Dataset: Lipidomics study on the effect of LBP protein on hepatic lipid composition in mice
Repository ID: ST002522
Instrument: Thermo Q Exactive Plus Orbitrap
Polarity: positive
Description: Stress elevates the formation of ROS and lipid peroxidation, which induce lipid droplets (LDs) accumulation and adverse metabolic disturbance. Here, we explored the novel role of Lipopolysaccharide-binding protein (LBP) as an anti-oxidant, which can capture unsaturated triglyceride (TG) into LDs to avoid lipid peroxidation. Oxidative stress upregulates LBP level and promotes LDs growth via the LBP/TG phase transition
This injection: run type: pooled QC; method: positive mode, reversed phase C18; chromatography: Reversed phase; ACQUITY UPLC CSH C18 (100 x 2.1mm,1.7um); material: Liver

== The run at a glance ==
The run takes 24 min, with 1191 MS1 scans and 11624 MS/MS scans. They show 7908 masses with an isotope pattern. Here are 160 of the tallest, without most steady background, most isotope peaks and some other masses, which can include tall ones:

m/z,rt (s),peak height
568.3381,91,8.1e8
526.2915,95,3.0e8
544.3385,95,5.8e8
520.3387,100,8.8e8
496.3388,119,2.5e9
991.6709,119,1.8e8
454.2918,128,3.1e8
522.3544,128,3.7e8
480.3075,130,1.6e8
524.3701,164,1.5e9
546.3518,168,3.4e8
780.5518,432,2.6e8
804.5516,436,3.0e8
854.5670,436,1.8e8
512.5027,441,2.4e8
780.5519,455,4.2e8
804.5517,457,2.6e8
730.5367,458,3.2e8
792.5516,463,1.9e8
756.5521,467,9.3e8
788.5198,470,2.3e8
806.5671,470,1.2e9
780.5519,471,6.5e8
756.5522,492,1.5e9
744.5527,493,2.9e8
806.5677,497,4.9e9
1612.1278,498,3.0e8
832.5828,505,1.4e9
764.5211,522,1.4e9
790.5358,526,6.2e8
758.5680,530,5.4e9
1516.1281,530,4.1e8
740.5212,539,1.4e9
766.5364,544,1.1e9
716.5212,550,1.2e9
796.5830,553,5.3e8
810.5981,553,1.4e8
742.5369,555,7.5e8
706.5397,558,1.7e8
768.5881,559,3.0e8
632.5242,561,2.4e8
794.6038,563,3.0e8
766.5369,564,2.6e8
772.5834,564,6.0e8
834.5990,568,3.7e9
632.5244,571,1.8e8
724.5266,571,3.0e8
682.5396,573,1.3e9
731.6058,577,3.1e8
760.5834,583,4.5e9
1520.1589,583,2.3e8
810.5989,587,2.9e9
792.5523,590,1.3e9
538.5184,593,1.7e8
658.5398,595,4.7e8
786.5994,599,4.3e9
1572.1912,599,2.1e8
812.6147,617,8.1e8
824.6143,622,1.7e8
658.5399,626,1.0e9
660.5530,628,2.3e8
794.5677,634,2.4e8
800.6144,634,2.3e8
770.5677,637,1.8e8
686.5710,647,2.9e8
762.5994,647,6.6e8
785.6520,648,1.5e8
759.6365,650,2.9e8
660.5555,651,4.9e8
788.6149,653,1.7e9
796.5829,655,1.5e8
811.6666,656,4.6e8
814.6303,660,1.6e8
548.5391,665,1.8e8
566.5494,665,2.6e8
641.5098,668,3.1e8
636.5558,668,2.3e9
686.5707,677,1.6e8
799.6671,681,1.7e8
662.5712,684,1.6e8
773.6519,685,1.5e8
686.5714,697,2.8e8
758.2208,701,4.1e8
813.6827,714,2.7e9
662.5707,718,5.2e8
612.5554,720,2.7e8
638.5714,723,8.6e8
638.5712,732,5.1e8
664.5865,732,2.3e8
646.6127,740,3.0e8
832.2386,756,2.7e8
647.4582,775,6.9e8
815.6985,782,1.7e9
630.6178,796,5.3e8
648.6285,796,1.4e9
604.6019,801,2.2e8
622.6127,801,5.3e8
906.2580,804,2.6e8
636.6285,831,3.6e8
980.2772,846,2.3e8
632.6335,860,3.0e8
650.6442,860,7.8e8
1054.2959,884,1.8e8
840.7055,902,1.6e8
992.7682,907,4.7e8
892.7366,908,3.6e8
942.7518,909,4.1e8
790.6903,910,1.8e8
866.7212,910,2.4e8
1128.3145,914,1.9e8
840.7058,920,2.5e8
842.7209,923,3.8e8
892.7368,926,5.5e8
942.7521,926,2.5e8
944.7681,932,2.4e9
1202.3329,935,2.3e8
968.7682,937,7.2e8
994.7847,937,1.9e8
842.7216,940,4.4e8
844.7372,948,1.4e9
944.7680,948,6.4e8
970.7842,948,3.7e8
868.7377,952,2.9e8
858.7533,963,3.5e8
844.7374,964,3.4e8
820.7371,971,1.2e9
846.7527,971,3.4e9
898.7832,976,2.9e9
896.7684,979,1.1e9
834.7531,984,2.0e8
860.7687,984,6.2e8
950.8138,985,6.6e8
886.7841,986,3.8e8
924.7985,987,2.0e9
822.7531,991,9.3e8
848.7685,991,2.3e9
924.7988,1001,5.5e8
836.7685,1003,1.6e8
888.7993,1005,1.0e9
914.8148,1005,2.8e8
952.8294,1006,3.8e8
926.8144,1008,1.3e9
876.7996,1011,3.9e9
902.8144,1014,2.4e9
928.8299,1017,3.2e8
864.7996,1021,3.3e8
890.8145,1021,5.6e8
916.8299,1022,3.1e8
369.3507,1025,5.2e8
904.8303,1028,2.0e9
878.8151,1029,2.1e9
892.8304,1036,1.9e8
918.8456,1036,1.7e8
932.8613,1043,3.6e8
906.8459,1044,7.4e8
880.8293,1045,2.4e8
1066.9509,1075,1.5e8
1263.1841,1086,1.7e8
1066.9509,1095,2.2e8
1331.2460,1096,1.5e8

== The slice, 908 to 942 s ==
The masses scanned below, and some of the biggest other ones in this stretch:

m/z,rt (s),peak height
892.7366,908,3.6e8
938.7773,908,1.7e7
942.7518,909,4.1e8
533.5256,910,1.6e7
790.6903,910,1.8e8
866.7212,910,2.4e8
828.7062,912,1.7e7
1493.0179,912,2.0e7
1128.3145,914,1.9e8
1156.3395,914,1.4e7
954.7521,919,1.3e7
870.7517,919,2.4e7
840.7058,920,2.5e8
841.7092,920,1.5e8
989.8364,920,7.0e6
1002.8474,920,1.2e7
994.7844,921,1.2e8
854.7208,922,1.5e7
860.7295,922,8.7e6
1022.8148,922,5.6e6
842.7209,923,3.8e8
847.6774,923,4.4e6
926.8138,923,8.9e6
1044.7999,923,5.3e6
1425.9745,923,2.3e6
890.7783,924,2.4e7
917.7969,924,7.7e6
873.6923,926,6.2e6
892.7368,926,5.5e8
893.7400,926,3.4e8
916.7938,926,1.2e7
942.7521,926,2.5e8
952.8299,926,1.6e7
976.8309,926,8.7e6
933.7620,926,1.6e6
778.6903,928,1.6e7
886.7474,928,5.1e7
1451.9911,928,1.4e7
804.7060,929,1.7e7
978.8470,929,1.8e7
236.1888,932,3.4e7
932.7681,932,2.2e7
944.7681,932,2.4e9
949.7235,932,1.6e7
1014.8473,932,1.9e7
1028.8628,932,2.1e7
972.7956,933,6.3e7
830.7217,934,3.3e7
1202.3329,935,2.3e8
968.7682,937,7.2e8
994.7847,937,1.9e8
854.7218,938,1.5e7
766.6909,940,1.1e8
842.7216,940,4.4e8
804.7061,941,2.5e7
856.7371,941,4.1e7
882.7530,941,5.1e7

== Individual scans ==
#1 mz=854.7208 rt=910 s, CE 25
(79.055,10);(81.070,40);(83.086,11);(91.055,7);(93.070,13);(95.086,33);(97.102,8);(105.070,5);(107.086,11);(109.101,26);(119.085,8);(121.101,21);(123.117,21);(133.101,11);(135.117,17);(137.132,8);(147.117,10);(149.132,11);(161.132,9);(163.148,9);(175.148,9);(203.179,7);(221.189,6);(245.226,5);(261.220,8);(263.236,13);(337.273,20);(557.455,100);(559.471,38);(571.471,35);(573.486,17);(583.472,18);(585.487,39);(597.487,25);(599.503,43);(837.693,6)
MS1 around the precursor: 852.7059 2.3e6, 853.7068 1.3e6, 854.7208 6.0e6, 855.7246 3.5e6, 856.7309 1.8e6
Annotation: Lipid: TG 51:6 (C54H92O6, [M+NH4]+).
Peak formulas, by exact mass:
  599.503 C39H67O4+
  597.487 C39H65O4+
  585.487 C38H65O4+
  583.472 C38H63O4+
  571.471 C37H63O4+
  559.471 C36H63O4+
  557.455 C36H61O4+
  263.236 C18H31O+
  245.226 C18H29+
  203.179 C15H23+
  175.148 C13H19+
  163.148 C12H19+
  161.132 C12H17+
  149.132 C11H17+
  147.117 C11H15+
  137.132 C10H17+
  135.117 C10H15+
  133.101 C10H13+
  123.117 C9H15+
  121.101 C9H13+
  119.085 C9H11+
  109.101 C8H13+
  107.086 C8H11+
  105.070 C8H9+
  97.102 C7H13+
  95.086 C7H11+
  93.070 C7H9+
  91.055 C7H7+
  83.086 C6H11+
  81.070 C6H9+
  79.055 C6H7+

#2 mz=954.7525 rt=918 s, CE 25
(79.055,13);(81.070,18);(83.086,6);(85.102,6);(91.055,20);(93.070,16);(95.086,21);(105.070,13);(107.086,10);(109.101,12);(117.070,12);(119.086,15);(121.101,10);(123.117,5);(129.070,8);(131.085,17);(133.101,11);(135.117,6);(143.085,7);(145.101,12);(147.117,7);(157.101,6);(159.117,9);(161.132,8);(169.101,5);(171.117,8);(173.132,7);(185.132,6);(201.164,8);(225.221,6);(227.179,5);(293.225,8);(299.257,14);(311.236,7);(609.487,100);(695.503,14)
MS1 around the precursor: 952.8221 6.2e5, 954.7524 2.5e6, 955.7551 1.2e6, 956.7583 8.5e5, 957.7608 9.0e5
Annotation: [M+NH4]+ of TG 59:12, C62H96O6 (rule-based lipid annotation).
Peak formulas, by exact mass:
  695.503 C47H67O4+
  609.487 C40H65O4+
  227.179 C17H23+
  225.221 C15H29O+
  201.164 C15H21+
  185.132 C14H17+
  173.132 C13H17+
  171.117 C13H15+
  169.101 C13H13+
  161.132 C12H17+
  159.117 C12H15+
  157.101 C12H13+
  147.117 C11H15+
  145.101 C11H13+
  143.085 C11H11+
  135.117 C10H15+
  133.101 C10H13+
  131.085 C10H11+
  129.070 C10H9+
  123.117 C9H15+
  121.101 C9H13+
  119.086 C9H11+
  117.070 C9H9+
  109.101 C8H13+
  107.086 C8H11+
  105.070 C8H9+
  95.086 C7H11+
  93.070 C7H9+
  91.055 C7H7+
  85.102 C6H13+
  83.086 C6H11+
  81.070 C6H9+
  79.055 C6H7+

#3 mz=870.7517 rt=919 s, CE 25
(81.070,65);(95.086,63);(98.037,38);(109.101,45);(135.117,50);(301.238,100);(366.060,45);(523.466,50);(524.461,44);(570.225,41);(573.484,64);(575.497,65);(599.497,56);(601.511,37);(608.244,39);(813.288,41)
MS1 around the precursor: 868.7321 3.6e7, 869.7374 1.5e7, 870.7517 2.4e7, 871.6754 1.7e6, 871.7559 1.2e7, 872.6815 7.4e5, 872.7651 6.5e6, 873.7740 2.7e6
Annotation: Tentative composition C55H100NO6+.

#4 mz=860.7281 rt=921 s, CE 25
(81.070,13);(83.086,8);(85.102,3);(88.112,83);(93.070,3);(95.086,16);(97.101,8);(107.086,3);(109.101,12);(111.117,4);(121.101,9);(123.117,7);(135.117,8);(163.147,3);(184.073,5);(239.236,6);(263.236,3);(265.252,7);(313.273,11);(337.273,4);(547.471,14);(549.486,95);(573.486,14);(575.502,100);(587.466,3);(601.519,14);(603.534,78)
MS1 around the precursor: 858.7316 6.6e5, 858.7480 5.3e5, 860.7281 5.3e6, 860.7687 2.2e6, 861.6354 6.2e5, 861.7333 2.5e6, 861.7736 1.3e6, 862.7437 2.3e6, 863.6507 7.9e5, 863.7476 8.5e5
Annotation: Low-mass fragments fit 135.117 C10H15+, 123.117 C9H15+, 121.101 C9H13+, 109.101 C8H13+, 97.101 C7H13+, 95.086 C7H11+, 88.112 C5H14N+, 83.086 C6H11+, 81.070 C6H9+. Formula: undetermined. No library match.

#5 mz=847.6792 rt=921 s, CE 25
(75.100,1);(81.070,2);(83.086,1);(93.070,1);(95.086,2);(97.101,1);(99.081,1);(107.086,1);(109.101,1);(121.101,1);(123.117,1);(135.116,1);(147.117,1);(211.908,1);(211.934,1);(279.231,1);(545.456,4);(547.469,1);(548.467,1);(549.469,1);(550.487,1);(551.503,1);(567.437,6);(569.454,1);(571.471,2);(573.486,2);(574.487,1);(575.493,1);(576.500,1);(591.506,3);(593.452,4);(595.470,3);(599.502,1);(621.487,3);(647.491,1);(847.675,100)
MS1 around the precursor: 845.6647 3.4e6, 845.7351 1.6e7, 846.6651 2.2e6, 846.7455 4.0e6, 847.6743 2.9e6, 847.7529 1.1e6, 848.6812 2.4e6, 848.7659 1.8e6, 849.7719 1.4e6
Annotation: Low-mass fragments fit 147.117 C11H15+, 123.117 C9H15+, 121.101 C9H13+, 109.101 C8H13+, 107.086 C8H11+, 99.081 C6H11O+, 97.101 C7H13+, 95.086 C7H11+, 93.070 C7H9+, 83.086 C6H11+, 81.070 C6H9+. Formula: undetermined. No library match.

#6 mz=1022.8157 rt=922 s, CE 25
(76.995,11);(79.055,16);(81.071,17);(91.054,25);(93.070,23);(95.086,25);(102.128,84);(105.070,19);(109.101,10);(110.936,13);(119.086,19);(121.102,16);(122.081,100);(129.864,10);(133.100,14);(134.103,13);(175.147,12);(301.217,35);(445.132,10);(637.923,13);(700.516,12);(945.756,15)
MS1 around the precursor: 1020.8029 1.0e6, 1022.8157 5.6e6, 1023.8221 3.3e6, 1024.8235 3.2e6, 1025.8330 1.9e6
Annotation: Tentative composition C67H108NO6+. The call may need more than this one scan. Estimated probability 0.80.
Peak formulas, by exact mass:
  945.756 C64H99NO4+•
  301.217 C20H29O2+
  121.102 C9H13+
  119.086 C9H11+
  109.101 C8H13+
  105.070 C8H9+
  95.086 C7H11+
  93.070 C7H9+
  91.054 C7H7+
  81.071 C6H9+
  79.055 C6H7+

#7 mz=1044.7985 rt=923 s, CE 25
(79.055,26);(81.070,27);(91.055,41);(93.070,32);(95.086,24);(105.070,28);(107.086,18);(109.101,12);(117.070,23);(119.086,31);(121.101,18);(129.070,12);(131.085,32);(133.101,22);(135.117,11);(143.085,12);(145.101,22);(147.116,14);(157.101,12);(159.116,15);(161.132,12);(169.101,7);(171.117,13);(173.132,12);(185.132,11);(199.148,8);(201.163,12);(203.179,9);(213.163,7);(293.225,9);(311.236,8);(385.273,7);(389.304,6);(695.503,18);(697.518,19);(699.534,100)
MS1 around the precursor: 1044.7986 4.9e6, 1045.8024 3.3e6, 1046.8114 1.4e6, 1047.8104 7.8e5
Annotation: Low-mass fragments fit 171.117 C13H15+, 161.132 C12H17+, 159.116 C12H15+, 157.101 C12H13+, 147.116 C11H15+, 145.101 C11H13+, 143.085 C11H11+, 135.117 C10H15+, 133.101 C10H13+, 131.085 C10H11+, 129.070 C10H9+, 121.101 C9H13+, 119.086 C9H11+, 117.070 C9H9+, 109.101 C8H13+, 107.086 C8H11+, 105.070 C8H9+, 95.086 C7H11+, 93.070 C7H9+, 91.055 C7H7+, 81.070 C6H9+, 79.055 C6H7+. Often a marker: 91.055 (benzyl or tropylium); isomers are possible. Formula: undetermined. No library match.

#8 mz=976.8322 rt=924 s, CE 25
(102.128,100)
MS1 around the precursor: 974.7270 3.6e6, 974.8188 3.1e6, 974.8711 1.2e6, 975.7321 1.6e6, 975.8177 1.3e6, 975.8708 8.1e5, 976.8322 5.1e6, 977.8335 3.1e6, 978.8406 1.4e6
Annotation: Tentative composition C63H110NO6+. Estimated probability 0.83.

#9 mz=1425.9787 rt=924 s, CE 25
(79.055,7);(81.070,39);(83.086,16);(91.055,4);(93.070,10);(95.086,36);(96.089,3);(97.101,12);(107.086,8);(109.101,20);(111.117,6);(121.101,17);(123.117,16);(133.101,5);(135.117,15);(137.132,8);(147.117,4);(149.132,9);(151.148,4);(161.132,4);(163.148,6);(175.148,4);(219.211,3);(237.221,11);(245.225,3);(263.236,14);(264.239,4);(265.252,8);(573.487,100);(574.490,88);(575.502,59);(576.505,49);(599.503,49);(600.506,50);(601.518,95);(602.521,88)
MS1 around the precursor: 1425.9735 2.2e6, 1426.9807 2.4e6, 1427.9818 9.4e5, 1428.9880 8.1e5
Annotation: Ion formula C79H143O17P2+; adduct and structure open. Some main peaks are unassigned, so the spectrum may be mixed.

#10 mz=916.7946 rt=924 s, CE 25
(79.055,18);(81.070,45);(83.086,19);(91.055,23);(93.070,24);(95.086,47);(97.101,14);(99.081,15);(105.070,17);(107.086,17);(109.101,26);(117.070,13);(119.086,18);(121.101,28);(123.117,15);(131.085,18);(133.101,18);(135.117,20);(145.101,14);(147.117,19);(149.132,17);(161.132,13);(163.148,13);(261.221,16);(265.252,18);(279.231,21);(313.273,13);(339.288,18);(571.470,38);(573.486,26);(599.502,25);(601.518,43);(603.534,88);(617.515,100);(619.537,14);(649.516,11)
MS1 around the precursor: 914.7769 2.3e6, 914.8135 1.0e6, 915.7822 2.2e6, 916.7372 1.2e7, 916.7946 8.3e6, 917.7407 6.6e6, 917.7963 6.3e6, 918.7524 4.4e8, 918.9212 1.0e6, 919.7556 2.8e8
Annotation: Tentative composition C57H106NO7+. The spectrum may be mixed.
Peak formulas, by exact mass:
  617.515 C39H69O5+
  603.534 C39H71O4+
  601.518 C39H69O4+
  313.273 C19H37O3+
  163.148 C12H19+
  161.132 C12H17+
  149.132 C11H17+
  147.117 C11H15+
  145.101 C11H13+
  135.117 C10H15+
  133.101 C10H13+
  131.085 C10H11+
  123.117 C9H15+
  121.101 C9H13+
  119.086 C9H11+
  117.070 C9H9+
  109.101 C8H13+
  107.086 C8H11+
  105.070 C8H9+
  99.081 C6H11O+
  97.101 C7H13+
  95.086 C7H11+
  93.070 C7H9+
  91.055 C7H7+
  83.086 C6H11+
  81.070 C6H9+
  79.055 C6H7+

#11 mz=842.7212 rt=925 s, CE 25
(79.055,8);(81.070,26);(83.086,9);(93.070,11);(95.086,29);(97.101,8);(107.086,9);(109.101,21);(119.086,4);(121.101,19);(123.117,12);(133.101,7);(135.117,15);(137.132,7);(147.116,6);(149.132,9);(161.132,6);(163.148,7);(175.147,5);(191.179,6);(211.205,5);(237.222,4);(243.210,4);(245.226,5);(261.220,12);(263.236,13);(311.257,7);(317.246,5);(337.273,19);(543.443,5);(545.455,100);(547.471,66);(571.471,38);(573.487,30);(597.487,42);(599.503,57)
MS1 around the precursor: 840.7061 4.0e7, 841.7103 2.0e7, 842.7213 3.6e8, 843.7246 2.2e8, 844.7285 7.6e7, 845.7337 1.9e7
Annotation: Level 3: TG 50:5 | C53H92O6 | [M+NH4]+.
Peak formulas, by exact mass:
  599.503 C39H67O4+
  597.487 C39H65O4+
  573.487 C37H65O4+
  571.471 C37H63O4+
  547.471 C35H63O4+
  545.455 C35H61O4+
  543.443 C35H59O4+
  311.257 C19H35O3+
  263.236 C18H31O+
  245.226 C18H29+
  211.205 C14H27O+
  191.179 C14H23+
  163.148 C12H19+
  161.132 C12H17+
  149.132 C11H17+
  147.116 C11H15+
  137.132 C10H17+
  135.117 C10H15+
  133.101 C10H13+
  123.117 C9H15+
  121.101 C9H13+
  109.101 C8H13+
  107.086 C8H11+
  97.101 C7H13+
  95.086 C7H11+
  93.070 C7H9+
  83.086 C6H11+
  81.070 C6H9+
  79.055 C6H7+

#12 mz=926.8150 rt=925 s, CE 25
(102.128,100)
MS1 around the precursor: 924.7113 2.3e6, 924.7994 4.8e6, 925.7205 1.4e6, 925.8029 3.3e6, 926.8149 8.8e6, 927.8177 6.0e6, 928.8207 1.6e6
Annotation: Tentative composition C59H108NO6+. Estimated probability 0.87.

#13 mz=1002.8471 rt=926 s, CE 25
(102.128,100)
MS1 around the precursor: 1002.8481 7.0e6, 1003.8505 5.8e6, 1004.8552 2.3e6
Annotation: Tentative composition C65H112NO6+. A better scan would help confirm this. Estimated probability 0.71.

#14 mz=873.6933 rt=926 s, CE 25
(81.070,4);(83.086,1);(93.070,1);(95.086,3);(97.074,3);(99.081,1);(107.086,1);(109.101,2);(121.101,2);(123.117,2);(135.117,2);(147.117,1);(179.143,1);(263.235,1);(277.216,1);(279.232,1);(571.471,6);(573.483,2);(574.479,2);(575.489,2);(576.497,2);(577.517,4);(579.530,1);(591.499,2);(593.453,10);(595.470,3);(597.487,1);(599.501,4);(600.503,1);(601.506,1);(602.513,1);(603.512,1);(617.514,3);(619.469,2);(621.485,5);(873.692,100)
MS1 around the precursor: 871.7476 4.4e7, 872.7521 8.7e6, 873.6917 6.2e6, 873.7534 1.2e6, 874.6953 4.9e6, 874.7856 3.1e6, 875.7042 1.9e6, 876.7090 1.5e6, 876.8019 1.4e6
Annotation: Tentative composition C55H94NaO6+.
Peak formulas, by exact mass:
  873.692 C55H94NaO6+ precursor
  621.485 C39H66NaO4+
  619.469 C39H64NaO4+
  603.512 C40H68NaO2+
  599.501 C37H68NaO4+
  595.470 C37H64NaO4+
  593.453 C37H62NaO4+
  577.517 C35H70NaO4+
  279.232 C18H31O2+
  277.216 C18H29O2+
  263.235 C16H32NaO+
  179.143 C12H19O+
  147.117 C11H15+
  135.117 C10H15+
  123.117 C9H15+
  121.101 C9H13+
  109.101 C8H13+
  107.086 C8H11+
  95.086 C7H11+
  93.070 C7H9+
  83.086 C6H11+
  81.070 C6H9+

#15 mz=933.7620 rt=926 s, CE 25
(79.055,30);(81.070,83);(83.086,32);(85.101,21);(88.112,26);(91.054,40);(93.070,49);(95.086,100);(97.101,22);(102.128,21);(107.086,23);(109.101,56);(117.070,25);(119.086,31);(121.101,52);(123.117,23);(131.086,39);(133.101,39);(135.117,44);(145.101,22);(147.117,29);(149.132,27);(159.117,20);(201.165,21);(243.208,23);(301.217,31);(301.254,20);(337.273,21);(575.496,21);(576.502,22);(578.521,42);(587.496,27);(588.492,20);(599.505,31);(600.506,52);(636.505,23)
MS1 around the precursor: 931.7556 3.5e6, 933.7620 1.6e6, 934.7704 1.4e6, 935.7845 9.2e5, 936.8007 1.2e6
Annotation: Tentative composition C59H101N2O6+. Another ion of the same compound would help confirm this. Estimated probability 0.88.
Peak formulas, by exact mass:
  599.505 C39H67O4+
  588.492 C41H64O2+•
  587.496 C40H63N2O+
  576.502 C36H66NO4+
  575.496 C39H63N2O+
  337.273 C21H37O3+
  301.254 C21H33O+
  301.217 C20H29O2+
  243.208 C13H27N2O2+
  201.165 C15H21+
  159.117 C12H15+
  149.132 C11H17+
  147.117 C11H15+
  145.101 C11H13+
  135.117 C10H15+
  133.101 C10H13+
  131.086 C10H11+
  123.117 C9H15+
  121.101 C9H13+
  119.086 C9H11+
  117.070 C9H9+
  109.101 C8H13+
  107.086 C8H11+
  102.128 C6H16N+
  97.101 C7H13+
  95.086 C7H11+
  93.070 C7H9+
  91.054 C7H7+
  88.112 C5H14N+
  85.101 C6H13+
  83.086 C6H11+
  81.070 C6H9+
  79.055 C6H7+

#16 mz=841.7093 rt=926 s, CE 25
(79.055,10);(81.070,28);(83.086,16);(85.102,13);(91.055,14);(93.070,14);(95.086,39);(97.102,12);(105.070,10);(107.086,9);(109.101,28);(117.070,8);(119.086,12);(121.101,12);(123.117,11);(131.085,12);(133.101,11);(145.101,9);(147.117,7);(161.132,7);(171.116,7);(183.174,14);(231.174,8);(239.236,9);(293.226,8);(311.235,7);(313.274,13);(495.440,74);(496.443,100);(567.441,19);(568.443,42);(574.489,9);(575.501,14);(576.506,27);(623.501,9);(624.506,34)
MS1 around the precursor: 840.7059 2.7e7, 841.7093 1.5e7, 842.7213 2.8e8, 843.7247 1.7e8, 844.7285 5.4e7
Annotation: Ion formula C53H94NO6+; adduct and structure open. The selected precursor is its M+1 isotope peak. Estimated probability 0.98.

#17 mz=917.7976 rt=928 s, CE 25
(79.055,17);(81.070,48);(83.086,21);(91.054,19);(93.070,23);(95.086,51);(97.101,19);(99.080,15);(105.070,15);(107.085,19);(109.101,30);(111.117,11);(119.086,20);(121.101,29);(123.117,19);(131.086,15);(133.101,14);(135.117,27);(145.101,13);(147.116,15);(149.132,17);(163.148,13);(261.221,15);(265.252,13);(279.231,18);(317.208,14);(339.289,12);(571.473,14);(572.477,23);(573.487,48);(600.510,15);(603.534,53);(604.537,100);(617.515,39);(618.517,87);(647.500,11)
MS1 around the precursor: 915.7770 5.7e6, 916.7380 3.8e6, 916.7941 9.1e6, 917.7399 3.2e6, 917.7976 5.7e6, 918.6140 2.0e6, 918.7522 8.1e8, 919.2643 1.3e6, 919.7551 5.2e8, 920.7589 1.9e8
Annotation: Tentative composition C57H106NO7+. The selected precursor is its M+1 isotope peak. Estimated probability 0.79.

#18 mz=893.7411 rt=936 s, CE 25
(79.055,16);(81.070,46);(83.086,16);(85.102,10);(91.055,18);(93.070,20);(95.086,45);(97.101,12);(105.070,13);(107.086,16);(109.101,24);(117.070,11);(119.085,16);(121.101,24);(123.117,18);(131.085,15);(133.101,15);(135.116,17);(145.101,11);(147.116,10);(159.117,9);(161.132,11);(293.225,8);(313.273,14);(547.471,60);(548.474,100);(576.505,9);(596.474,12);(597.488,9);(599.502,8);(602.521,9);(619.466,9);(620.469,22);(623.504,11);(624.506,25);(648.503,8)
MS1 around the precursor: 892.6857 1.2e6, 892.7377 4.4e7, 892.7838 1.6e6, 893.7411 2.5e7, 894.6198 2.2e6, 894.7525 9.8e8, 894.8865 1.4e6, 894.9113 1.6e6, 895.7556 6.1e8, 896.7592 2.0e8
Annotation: Ion formula C57H98NO6+; adduct and structure open. Estimated probability 0.96. Likely class: Glycerolipids. The selected precursor is its M+1 isotope peak.

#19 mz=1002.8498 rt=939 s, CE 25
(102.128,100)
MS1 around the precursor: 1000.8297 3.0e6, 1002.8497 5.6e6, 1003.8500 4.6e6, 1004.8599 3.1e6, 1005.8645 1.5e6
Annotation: Tentative composition C65H112NO6+. A better scan would help confirm this. Estimated probability 0.71.

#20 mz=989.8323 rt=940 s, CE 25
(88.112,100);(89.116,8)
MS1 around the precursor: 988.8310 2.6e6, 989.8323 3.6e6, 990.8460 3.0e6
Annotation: Tentative composition C64H110NO6+. The selected precursor is its M+1 isotope peak. Estimated probability 0.76.

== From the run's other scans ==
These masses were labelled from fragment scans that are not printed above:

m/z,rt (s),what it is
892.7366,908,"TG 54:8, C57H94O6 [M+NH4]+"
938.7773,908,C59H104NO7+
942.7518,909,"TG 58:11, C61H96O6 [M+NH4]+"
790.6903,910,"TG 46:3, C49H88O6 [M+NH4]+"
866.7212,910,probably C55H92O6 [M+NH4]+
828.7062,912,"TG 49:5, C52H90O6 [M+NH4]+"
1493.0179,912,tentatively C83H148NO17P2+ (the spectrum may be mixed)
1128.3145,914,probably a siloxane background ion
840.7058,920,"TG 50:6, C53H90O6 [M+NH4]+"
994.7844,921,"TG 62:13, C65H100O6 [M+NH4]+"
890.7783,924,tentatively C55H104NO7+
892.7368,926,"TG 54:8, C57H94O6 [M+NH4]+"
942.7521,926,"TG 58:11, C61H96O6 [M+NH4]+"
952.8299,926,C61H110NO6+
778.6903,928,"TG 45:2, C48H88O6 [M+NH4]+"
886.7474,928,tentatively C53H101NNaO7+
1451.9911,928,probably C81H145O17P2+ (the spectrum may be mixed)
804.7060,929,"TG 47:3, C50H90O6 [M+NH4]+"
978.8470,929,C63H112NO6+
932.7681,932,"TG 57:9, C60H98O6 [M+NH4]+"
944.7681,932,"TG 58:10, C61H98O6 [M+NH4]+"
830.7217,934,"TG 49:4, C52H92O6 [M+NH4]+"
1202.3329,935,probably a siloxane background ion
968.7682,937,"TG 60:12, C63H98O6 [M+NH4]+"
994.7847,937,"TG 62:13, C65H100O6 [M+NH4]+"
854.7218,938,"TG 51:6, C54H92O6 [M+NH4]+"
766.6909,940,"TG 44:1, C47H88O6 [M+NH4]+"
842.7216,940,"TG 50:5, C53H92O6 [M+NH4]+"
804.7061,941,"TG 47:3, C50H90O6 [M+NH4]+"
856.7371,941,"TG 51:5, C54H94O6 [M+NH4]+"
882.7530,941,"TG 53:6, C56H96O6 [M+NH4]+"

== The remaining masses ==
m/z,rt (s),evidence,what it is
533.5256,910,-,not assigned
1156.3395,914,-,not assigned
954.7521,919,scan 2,"TG 59:12, C62H96O6 [M+NH4]+"
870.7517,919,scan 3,tentatively C55H100NO6+
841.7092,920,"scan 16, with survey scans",probably an isotope peak of 840.7058
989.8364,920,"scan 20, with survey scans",probably an isotope peak of 988.8329
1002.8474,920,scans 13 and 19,tentatively C65H112NO6+
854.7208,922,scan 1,"TG 51:6, C54H92O6 [M+NH4]+"
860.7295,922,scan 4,not assigned
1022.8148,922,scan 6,tentatively C67H108NO6+
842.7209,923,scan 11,"TG 50:5, C53H92O6 [M+NH4]+"
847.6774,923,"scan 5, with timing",probably [M+Na]+ of the molecule that gives 842.7209 (TG 50:5)
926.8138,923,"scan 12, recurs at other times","tentatively C59H108NO6+ (perhaps background, or a peak's tail)"
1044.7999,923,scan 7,not assigned
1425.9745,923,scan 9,probably C79H143O17P2+ (the spectrum may be mixed)
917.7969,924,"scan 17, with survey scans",probably an isotope peak of 916.7938
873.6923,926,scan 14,tentatively C55H94NaO6+
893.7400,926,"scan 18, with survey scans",probably an isotope peak of 892.7368
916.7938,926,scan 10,tentatively C57H106NO7+ (the spectrum may be mixed)
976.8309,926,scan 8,tentatively C63H110NO6+
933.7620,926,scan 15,tentatively C59H101N2O6+
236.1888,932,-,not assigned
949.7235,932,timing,probably [M+Na]+ of the molecule that gives 944.7681 (TG 58:10)
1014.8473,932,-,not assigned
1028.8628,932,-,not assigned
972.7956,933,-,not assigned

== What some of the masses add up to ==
- At 923 s, 2 masses probably come from one molecule, TG 50:5 (C53H92O6): 842.7209 [M+NH4]+ and 847.6774 [M+Na]+.
- At 932 s, 2 masses probably come from one molecule, TG 58:10 (C61H98O6): 944.7681 [M+NH4]+ and 949.7235 [M+Na]+.